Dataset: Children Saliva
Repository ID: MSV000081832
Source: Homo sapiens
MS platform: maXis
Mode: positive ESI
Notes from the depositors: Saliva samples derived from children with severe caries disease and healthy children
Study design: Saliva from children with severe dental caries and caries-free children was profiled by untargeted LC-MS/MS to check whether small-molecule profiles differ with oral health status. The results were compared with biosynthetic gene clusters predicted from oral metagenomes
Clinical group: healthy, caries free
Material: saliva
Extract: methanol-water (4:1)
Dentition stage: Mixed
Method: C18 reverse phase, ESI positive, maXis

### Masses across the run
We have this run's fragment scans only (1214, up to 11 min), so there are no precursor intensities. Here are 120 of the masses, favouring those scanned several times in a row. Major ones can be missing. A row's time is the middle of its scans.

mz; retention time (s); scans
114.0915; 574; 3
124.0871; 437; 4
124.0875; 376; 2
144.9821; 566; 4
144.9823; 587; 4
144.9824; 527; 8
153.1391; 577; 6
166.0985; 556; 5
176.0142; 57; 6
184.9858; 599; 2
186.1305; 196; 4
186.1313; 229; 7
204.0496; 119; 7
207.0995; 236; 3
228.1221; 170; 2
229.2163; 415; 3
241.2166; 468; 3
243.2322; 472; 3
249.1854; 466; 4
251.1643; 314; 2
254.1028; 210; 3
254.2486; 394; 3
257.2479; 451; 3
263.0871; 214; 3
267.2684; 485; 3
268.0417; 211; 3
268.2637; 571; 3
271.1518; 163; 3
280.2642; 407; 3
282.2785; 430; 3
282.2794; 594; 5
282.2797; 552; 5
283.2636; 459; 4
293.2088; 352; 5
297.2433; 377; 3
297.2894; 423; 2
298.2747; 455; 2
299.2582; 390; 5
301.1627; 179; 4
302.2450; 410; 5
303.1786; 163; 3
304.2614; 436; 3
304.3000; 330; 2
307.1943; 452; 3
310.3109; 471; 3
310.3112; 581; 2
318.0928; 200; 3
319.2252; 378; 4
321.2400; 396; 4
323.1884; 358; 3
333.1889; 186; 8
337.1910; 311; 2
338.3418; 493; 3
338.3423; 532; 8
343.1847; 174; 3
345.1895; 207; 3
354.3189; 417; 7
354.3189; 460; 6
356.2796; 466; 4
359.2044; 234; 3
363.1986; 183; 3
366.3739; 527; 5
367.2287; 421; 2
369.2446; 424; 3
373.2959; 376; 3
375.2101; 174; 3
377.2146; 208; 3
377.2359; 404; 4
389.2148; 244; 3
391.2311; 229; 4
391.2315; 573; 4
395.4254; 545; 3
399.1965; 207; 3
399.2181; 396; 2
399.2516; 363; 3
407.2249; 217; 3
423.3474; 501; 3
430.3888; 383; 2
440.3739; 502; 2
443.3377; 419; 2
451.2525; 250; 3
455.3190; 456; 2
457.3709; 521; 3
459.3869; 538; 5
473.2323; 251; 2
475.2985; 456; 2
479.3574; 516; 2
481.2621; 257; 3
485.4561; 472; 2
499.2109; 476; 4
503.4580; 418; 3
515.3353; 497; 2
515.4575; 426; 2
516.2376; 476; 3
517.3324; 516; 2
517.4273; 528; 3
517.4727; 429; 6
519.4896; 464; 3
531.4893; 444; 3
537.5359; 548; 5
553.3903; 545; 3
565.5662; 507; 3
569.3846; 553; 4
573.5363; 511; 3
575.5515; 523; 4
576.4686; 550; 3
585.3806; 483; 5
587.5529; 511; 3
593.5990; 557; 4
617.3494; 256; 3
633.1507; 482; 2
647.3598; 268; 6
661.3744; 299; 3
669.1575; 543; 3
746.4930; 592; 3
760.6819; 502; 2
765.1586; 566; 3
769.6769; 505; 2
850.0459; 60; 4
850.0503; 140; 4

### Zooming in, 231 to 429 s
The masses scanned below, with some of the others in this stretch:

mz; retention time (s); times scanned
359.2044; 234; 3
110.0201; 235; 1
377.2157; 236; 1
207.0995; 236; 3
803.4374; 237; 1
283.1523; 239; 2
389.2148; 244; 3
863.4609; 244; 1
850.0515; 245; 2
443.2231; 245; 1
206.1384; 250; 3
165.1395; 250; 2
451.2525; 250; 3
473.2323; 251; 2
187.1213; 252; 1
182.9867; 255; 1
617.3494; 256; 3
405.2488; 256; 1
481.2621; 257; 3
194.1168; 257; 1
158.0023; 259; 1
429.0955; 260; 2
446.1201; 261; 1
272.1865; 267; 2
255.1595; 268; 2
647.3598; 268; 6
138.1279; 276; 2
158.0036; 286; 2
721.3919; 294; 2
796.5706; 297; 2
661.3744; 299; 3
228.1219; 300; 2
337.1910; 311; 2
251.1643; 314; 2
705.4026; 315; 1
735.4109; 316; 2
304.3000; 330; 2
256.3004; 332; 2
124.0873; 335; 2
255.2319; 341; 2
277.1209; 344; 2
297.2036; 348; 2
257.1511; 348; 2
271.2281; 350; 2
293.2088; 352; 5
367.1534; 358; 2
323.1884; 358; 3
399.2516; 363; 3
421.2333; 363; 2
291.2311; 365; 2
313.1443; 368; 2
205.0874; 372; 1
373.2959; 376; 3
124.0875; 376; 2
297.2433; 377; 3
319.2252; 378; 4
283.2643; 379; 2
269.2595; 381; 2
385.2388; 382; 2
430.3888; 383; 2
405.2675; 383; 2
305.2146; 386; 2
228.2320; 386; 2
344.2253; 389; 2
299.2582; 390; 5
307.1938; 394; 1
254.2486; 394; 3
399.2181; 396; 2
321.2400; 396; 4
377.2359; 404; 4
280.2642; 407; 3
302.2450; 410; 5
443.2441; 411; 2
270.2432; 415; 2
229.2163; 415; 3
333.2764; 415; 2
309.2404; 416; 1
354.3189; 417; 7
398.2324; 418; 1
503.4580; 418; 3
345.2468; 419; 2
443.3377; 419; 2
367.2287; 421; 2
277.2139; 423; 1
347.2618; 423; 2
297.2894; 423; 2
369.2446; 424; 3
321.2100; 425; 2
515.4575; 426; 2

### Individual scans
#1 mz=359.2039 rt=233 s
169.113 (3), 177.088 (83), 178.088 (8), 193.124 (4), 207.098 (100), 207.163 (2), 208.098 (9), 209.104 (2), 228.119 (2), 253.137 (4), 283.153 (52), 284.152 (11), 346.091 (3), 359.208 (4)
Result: Composition C14H27N6O5+; not identified further.
Assigned peaks: 207.098: C7H15N2O5+

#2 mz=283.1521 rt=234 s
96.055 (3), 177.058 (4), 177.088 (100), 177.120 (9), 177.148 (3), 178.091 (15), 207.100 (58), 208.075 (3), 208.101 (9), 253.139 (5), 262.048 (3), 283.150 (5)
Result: Ion formula probably C11H19N6O3+. Possibly formed in the source.
Assigned peaks: 177.088: C7H9N6+; 207.100: C8H11N6O+; 253.139: C10H17N6O2+; 283.150: C11H19N6O3+ precursor

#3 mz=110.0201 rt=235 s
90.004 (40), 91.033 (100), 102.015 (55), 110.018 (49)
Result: Likely inorganic or metal-containing ion. A better scan would help confirm this.

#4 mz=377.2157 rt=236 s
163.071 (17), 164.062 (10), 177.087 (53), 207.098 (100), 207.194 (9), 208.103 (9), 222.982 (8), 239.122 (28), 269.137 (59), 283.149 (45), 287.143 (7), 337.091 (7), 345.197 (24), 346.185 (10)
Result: C14H28N6O6, seen as [M+H]+; assigned to COCN(CO)c1nc(N(COC)COC)nc(N(COC)COC)n1.
Assigned peaks: 163.071: C5H11N2O4+; 269.137: C12H19N3O4+•
Structure candidates for C14H28N6O6 [M+H]+, most likely first: COCN(CO)c1nc(N(COC)COC)nc(N(COC)COC)n1, p=90%; none of these, p=10%

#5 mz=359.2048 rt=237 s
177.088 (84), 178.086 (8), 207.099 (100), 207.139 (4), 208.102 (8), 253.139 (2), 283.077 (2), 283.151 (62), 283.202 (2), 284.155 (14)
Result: Elutes with scan 4, and the two masses fit one molecule, C14H28N6O6, as [M+H]+ there and [M+H-H2O]+ here. The ion is then C14H27N6O5+.
Assigned peaks: 178.086: C10H12NO2+; 207.099: C7H15N2O5+; 283.151: C11H19N6O3+

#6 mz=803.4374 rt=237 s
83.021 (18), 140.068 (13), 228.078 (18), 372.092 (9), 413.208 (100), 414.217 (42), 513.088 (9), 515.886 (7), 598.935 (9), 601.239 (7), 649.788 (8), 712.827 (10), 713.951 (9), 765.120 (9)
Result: Likely Hexa(methoxymethyl)melamine, COCN(COC)c1nc(N(COC)COC)nc(N(COC)COC)n1 (C15H30N6O6, [2M+Na]+). Another ion of the same compound would help confirm this.

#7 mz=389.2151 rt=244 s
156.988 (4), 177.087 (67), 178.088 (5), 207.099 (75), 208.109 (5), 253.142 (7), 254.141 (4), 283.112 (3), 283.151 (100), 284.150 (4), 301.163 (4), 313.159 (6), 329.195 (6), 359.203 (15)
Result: Ion C15H29N6O6+, likely [M+H]+ of C15H28N6O6; structure open.
Assigned peaks: 177.087: C6H13N2O4+; 208.109: C10H14N3O2+; 283.151: C11H19N6O3+; 359.203: C14H27N6O5+
Structure candidates for C15H28N6O6 [M+H]+, most likely first: COCN(COC)c1nc(N(COC)COC)nc(N2COC(C)OC2)n1, p=9%; COCN(CC=O)c1nc(N(COC)COC)nc(N(COC)COC)n1, p=6%; none of these, p=85%

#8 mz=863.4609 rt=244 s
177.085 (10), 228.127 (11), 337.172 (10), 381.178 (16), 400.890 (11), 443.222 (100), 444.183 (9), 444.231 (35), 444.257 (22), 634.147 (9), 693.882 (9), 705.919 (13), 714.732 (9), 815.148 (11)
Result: Tentatively COCOCN(COC)c1nc(N(COC)COC)nc(N(COC)COC)n1 (C16H32N6O7, [2M+Na]+). Another ion of the same compound would help confirm this.

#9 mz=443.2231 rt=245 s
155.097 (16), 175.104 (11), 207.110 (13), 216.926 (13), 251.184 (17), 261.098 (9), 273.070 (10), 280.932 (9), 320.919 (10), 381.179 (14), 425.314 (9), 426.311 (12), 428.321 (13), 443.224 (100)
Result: Comes out with scan 8, and the two masses fit one molecule, C16H32N6O7, as [2M+Na]+ there and [M+Na]+ here. That would make the ion C16H32N6NaO7+.

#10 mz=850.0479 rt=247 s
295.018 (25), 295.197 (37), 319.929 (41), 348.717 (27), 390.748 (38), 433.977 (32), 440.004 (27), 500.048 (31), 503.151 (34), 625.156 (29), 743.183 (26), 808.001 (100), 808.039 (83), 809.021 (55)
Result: Losses from the precursor: C2H2O to 808.039, C3H6 to 808.001.

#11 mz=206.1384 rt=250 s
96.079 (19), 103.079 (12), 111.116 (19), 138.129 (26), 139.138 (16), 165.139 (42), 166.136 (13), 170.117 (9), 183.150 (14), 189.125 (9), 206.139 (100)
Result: Ion formula probably C9H20NO4+. A better scan would help confirm this.

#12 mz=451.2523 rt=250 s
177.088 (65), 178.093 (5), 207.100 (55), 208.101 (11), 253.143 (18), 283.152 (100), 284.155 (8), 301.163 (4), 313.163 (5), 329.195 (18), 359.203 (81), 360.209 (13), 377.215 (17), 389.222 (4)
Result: Ion formula probably C17H35N6O8+.
Assigned peaks: 207.100: C8H11N6O+; 359.203: C14H27N6O5+; 377.215: C14H29N6O6+
Structure candidates for C17H34N6O8 [M+H]+, most likely first: COCOCN(COC)c1nc(N(COC)COC)nc(N(COC)COCOC)n1, p=17%; none of these, p=83%

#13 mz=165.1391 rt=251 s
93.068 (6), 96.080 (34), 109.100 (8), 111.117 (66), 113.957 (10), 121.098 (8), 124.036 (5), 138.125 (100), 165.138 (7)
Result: Ion C10H17N2+, likely [M+H]+ of C10H16N2; structure open. A better scan would help confirm this.
Assigned peaks: 96.080: C6H10N+; 111.117: C8H15+; 165.138: C10H17N2+ precursor
Structure candidates for C10H16N2 [M+H]+, most likely first: 2,5-diisocyano-2,5-dimethylhexane, [C-]#[N+]C(C)(C)CCC(C)(C)[N+]#[C-], p=7%; 1,8-diisocyanooctane, [C-]#[N+]CCCCCCCC[N+]#[C-], p=3%; none of these, p=90%

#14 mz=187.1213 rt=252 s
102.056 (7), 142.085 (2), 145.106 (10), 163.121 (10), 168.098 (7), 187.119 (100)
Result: Elutes with scan 13, and together they fit one molecule, C10H16N2, as [M+H]+ there and [M+Na]+ here. The ion is then C10H16N2Na+.

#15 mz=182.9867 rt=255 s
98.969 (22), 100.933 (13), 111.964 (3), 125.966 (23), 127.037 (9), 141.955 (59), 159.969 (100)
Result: Likely inorganic or metal-containing ion.

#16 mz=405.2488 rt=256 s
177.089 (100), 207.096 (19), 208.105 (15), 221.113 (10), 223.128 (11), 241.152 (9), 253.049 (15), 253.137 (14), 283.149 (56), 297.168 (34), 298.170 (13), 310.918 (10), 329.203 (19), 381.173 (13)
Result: Ion formula probably C16H33N6O6+. A better scan would help confirm this.
Assigned peaks: 177.089: C7H9N6+; 223.128: C8H19N2O5+; 241.152: C7H21N4O5+; 297.168: C14H23N3O4+•
Structure candidates for C16H32N6O6 [M+H]+, most likely first: CCOCN(COC)c1nc(N(COC)COC)nc(N(COC)COC)n1, p=24%; none of these, p=76%

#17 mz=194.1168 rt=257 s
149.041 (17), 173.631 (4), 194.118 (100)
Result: Ion formula probably C11H16NO2+. A better scan would help confirm this.

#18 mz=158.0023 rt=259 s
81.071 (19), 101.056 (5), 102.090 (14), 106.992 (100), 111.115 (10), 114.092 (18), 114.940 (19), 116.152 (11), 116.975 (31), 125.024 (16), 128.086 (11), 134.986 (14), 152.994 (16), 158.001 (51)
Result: Likely inorganic or metal-containing ion. A better scan would help confirm this.

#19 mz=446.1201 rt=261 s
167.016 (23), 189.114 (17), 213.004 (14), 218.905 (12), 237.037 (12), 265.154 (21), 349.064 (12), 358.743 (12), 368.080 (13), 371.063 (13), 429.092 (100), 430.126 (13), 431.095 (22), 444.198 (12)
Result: Losses from the precursor: NH3 to 429.092. Formula candidates: C21H24N3O4S2+ 0.74. If right, neutral C21H23N3O4S2, [M+H]+. Assuming C21H24N3O4S2+: peaks explained: 429.092 C21H21N2O4S2+, 349.064 C19H13N2O3S+, 213.004 C9H9O2S2+, 167.016 C8H7O2S+.

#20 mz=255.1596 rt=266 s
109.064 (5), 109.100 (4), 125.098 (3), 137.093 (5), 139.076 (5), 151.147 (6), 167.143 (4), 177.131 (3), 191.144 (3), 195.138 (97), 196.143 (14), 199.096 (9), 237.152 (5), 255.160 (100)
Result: Ion C14H23O4+, likely [M+H]+ of C14H22O4; structure open. A better scan would help confirm this.
Assigned peaks: 109.064: C7H9O+; 151.147: C11H19+; 195.138: C12H19O2+; 199.096: C10H15O4+; 255.160: C14H23O4+ precursor

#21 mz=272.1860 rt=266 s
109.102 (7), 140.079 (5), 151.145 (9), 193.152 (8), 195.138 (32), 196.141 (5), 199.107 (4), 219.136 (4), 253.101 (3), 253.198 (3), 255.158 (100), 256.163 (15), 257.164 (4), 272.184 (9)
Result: Elutes with scan 20, and the two masses fit one molecule, C14H22O4, as [M+H]+ there and [M+NH4]+ here. The ion is then C14H26NO4+.
Assigned peaks: 109.102: C8H13+; 195.138: C12H19O2+; 255.158: C14H23O4+; 272.184: C14H26NO4+ precursor

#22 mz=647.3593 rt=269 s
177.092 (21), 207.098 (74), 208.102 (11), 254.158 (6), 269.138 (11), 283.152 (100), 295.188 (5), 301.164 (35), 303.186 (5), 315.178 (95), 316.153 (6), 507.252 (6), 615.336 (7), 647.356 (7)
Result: Tentatively COCN(COC)c1nc(NCOCNc2nc(N(COC)COC)nc(N(COC)COC)n2)nc(N(COC)COC)n1 (C24H46N12O9, [M+H]+).
Assigned peaks: 177.092: C11H13O2+; 507.252: C18H35N8O9+; 615.336: C23H43N12O8+; 647.356: C24H47N12O9+ precursor
Structure candidates for C24H46N12O9 [M+H]+, most likely first: COCN(COC)c1nc(NCOCNc2nc(N(COC)COC)nc(N(COC)COC)n2)nc(N(COC)COC)n1, p=54%; none of these, p=46%

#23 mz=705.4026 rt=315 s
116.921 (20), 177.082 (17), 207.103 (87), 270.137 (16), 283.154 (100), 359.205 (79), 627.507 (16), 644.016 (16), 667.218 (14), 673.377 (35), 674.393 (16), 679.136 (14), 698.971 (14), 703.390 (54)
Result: Ion formula probably C43H53N4O5+.
Assigned peaks: 207.103: C12H15O3+; 270.137: C16H18N2O2+•; 359.205: C19H27N4O3+; 673.377: C42H49N4O4+

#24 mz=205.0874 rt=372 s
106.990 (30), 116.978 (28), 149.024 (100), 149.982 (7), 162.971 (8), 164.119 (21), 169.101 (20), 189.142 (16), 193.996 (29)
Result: Composition C12H13O3+; not identified further. A better scan would help confirm this.

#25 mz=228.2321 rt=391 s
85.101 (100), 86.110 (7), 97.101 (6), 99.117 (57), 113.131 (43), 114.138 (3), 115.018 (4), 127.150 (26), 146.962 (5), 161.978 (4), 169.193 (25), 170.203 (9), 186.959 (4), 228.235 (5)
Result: Composition C14H30NO+; not identified further.
Assigned peaks: 85.101: C6H13+; 97.101: C7H13+; 99.117: C7H15+; 113.131: C8H17+; 228.235: C14H30NO+ precursor

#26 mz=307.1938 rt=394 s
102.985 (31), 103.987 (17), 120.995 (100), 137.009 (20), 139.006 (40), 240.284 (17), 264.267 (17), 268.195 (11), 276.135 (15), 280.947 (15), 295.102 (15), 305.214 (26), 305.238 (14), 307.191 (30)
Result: Ion formula probably C15H31O4S+.
Assigned peaks: 102.985: C3H3O2S+; 120.995: C3H5O3S+; 139.006: C3H7O4S+; 307.191: C15H31O4S+ precursor
Structure candidates for C15H30O4S [M+H]+, most likely first: 3-dodecylsulfonylpropanoic acid, CCCCCCCCCCCCS(=O)(=O)CCC(=O)O, p=17%; none of these, p=83%

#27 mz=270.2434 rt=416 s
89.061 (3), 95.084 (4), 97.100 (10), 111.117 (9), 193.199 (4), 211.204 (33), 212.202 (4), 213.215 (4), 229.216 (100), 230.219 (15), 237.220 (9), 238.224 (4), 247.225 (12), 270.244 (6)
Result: Ion formula probably C16H32NO2+.
Assigned peaks: 111.117: C8H15+; 211.204: C14H27O+; 229.216: C14H29O2+; 270.244: C16H32NO2+ precursor

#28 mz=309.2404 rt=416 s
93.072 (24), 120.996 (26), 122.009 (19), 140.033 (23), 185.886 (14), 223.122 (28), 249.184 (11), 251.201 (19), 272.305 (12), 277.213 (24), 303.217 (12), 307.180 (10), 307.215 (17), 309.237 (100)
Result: Ion formula probably C17H34NaO3+. Another ion of the same compound would help confirm this.

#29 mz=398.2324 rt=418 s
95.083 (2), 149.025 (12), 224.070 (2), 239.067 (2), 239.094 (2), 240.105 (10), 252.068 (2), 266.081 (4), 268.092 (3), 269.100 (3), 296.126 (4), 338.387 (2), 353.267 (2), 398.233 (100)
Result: Composition C24H32NO4+; not identified further.

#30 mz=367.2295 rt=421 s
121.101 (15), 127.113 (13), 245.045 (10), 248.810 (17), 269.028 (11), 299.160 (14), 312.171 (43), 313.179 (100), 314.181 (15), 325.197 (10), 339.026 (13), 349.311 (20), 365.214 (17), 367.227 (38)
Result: Ion formula probably C24H31O3+. A better scan would help confirm this.
Assigned peaks: 121.101: C9H13+; 312.171: C20H24O3+•; 313.179: C20H25O3+; 367.227: C24H31O3+ precursor

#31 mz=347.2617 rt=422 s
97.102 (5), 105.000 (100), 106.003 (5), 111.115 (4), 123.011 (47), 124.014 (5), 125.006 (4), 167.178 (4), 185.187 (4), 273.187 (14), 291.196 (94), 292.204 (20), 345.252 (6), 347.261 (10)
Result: Ion formula probably C19H39O3S+. A better scan would help confirm this.
Assigned peaks: 97.102: C7H13+; 105.000: C3H5O2S+; 123.011: C3H7O3S+; 273.187: C15H29O2S+; 347.261: C19H39O3S+ precursor

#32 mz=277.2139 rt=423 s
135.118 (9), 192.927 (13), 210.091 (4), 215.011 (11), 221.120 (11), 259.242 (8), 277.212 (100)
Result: Composition C16H30NaO2+; not identified further. Another ion of the same compound would help confirm this.

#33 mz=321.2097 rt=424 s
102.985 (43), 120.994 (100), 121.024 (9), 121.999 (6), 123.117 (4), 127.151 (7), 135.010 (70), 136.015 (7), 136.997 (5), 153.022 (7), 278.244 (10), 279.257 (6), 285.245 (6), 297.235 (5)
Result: Ion C16H33O4S+, likely [M+H]+ of C16H32O4S; structure open. A better scan would help confirm this.
Assigned peaks: 102.985: C3H3O2S+; 123.117: C9H15+; 135.010: C4H7O3S+; 153.022: C4H9O4S+

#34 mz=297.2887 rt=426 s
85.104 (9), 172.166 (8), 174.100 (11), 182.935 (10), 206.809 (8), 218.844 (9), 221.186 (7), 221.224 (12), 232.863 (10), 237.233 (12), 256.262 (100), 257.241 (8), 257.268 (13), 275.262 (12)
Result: Ion formula probably C18H37N2O+. A better scan would help confirm this.
Assigned peaks: 237.233: C15H29N2+; 256.262: C16H34NO+

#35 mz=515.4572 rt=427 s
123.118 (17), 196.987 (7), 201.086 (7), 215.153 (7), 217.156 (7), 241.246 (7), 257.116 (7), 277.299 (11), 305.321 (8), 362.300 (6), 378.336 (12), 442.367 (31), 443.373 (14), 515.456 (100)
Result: Ion formula probably C33H59N2O2+.

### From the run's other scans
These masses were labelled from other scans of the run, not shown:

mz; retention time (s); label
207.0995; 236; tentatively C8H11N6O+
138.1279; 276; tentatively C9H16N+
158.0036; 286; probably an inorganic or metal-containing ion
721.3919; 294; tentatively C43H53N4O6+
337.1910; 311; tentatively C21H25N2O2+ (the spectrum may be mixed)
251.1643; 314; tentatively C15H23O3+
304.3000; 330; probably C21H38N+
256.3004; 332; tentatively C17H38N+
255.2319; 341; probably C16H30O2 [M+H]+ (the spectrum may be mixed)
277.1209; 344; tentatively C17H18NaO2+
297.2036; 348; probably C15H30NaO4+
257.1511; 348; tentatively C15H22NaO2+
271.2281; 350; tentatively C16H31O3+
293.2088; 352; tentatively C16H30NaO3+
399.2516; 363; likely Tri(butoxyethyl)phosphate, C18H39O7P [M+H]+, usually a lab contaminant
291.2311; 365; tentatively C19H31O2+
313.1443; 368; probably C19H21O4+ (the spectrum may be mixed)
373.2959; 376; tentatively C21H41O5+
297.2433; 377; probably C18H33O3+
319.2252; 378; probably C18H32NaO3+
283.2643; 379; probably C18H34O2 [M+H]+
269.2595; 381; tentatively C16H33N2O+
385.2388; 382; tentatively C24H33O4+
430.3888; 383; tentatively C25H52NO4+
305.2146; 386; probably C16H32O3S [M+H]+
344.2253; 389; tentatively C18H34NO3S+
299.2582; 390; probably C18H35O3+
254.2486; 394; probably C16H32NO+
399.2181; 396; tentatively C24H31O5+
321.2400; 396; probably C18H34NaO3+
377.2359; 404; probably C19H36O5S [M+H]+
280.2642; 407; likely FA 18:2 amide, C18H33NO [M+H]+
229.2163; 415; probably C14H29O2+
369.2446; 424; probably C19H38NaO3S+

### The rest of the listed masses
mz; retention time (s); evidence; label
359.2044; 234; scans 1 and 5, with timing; probably [M+H-H2O]+ of the molecule that gives 377.2157 (COCN(CO)c1nc(N(COC)COC)nc(N(COC)COC)n1), usually a lab contaminant
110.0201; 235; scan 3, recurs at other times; probably an inorganic or metal-containing ion (perhaps background, or a peak's tail)
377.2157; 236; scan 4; COCN(CO)c1nc(N(COC)COC)nc(N(COC)COC)n1, C14H28N6O6 [M+H]+, usually a lab contaminant
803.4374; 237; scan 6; likely Hexa(methoxymethyl)melamine, C15H30N6O6 [2M+Na]+, usually a lab contaminant
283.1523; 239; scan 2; tentatively C11H19N6O3+
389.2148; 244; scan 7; probably C15H28N6O6 [M+H]+
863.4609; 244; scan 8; tentatively COCOCN(COC)c1nc(N(COC)COC)nc(N(COC)COC)n1, C16H32N6O7 [2M+Na]+, usually a lab contaminant
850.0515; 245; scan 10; unknown
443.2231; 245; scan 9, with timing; probably [M+Na]+ of the molecule that gives 863.4609 (tentatively COCOCN(COC)c1nc(N(COC)COC)nc(N(COC)COC)n1), usually a lab contaminant
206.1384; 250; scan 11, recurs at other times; tentatively C9H20NO4+ (perhaps background, or a peak's tail)
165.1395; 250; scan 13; probably C10H16N2 [M+H]+
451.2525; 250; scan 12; tentatively C17H35N6O8+
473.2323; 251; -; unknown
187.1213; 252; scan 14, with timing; probably [M+Na]+ of the molecule that gives 165.1395 (C10H16N2)
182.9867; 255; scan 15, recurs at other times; probably an inorganic or metal-containing ion (perhaps background, or a peak's tail)
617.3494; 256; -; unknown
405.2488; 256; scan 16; tentatively C16H33N6O6+
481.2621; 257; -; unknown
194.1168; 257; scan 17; tentatively C11H16NO2+
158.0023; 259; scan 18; probably an inorganic or metal-containing ion
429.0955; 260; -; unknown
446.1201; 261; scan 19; unknown
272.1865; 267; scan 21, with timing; probably [M+NH4]+ of the molecule that gives 255.1595 (C14H22O4)
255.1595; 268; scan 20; probably C14H22O4 [M+H]+
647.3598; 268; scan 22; tentatively COCN(COC)c1nc(NCOCNc2nc(N(COC)COC)nc(N(COC)COC)n2)nc(N(COC)COC)n1, C24H46N12O9 [M+H]+, usually a lab contaminant
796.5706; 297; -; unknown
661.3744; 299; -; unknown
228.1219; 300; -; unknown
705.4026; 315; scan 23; tentatively C43H53N4O5+
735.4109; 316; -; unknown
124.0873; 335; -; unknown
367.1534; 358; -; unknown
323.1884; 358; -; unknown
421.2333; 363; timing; probably [M+Na]+ of the molecule that gives 399.2516 (likely Tri(butoxyethyl)phosphate), usually a lab contaminant
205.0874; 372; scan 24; probably C12H13O3+
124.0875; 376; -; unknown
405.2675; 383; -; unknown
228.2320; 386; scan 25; C14H30NO+
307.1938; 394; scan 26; tentatively C15H31O4S+
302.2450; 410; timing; probably [M+Na]+ of the molecule that gives 280.2642 (likely FA 18:2 amide)
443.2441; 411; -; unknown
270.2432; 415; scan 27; tentatively C16H32NO2+
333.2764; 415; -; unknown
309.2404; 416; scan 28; tentatively C17H34NaO3+
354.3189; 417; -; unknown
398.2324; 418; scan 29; probably C24H32NO4+
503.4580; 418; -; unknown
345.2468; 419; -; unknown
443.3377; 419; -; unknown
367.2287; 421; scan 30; tentatively C24H31O3+
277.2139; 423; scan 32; probably C16H30NaO2+
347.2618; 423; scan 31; tentatively C19H39O3S+
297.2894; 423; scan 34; tentatively C18H37N2O+
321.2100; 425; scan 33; probably C16H32O4S [M+H]+
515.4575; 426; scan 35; tentatively C33H59N2O2+

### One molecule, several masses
- At 236 s, 2 masses probably come from one molecule, COCN(CO)c1nc(N(COC)COC)nc(N(COC)COC)n1 (C14H28N6O6), usually a lab contaminant: 377.2157 [M+H]+ and 359.2044 [M+H-H2O]+.
- At 244 s, 2 masses probably come from one molecule, tentatively COCOCN(COC)c1nc(N(COC)COC)nc(N(COC)COC)n1 (C16H32N6O7), usually a lab contaminant: 863.4609 [2M+Na]+ and 443.2231 [M+Na]+.
- At 250 s, 2 masses probably come from one molecule, C10H16N2: 165.1395 [M+H]+ and 187.1213 [M+Na]+.
- At 268 s, 2 masses probably come from one molecule, C14H22O4: 255.1595 [M+H]+ and 272.1865 [M+NH4]+.
- At 363 s, 2 masses probably come from one molecule, likely Tri(butoxyethyl)phosphate (C18H39O7P), usually a lab contaminant: 399.2516 [M+H]+ and 421.2333 [M+Na]+.
- At 407 s, 2 masses probably come from one molecule, likely FA 18:2 amide (C18H33NO): 280.2642 [M+H]+ and 302.2450 [M+Na]+.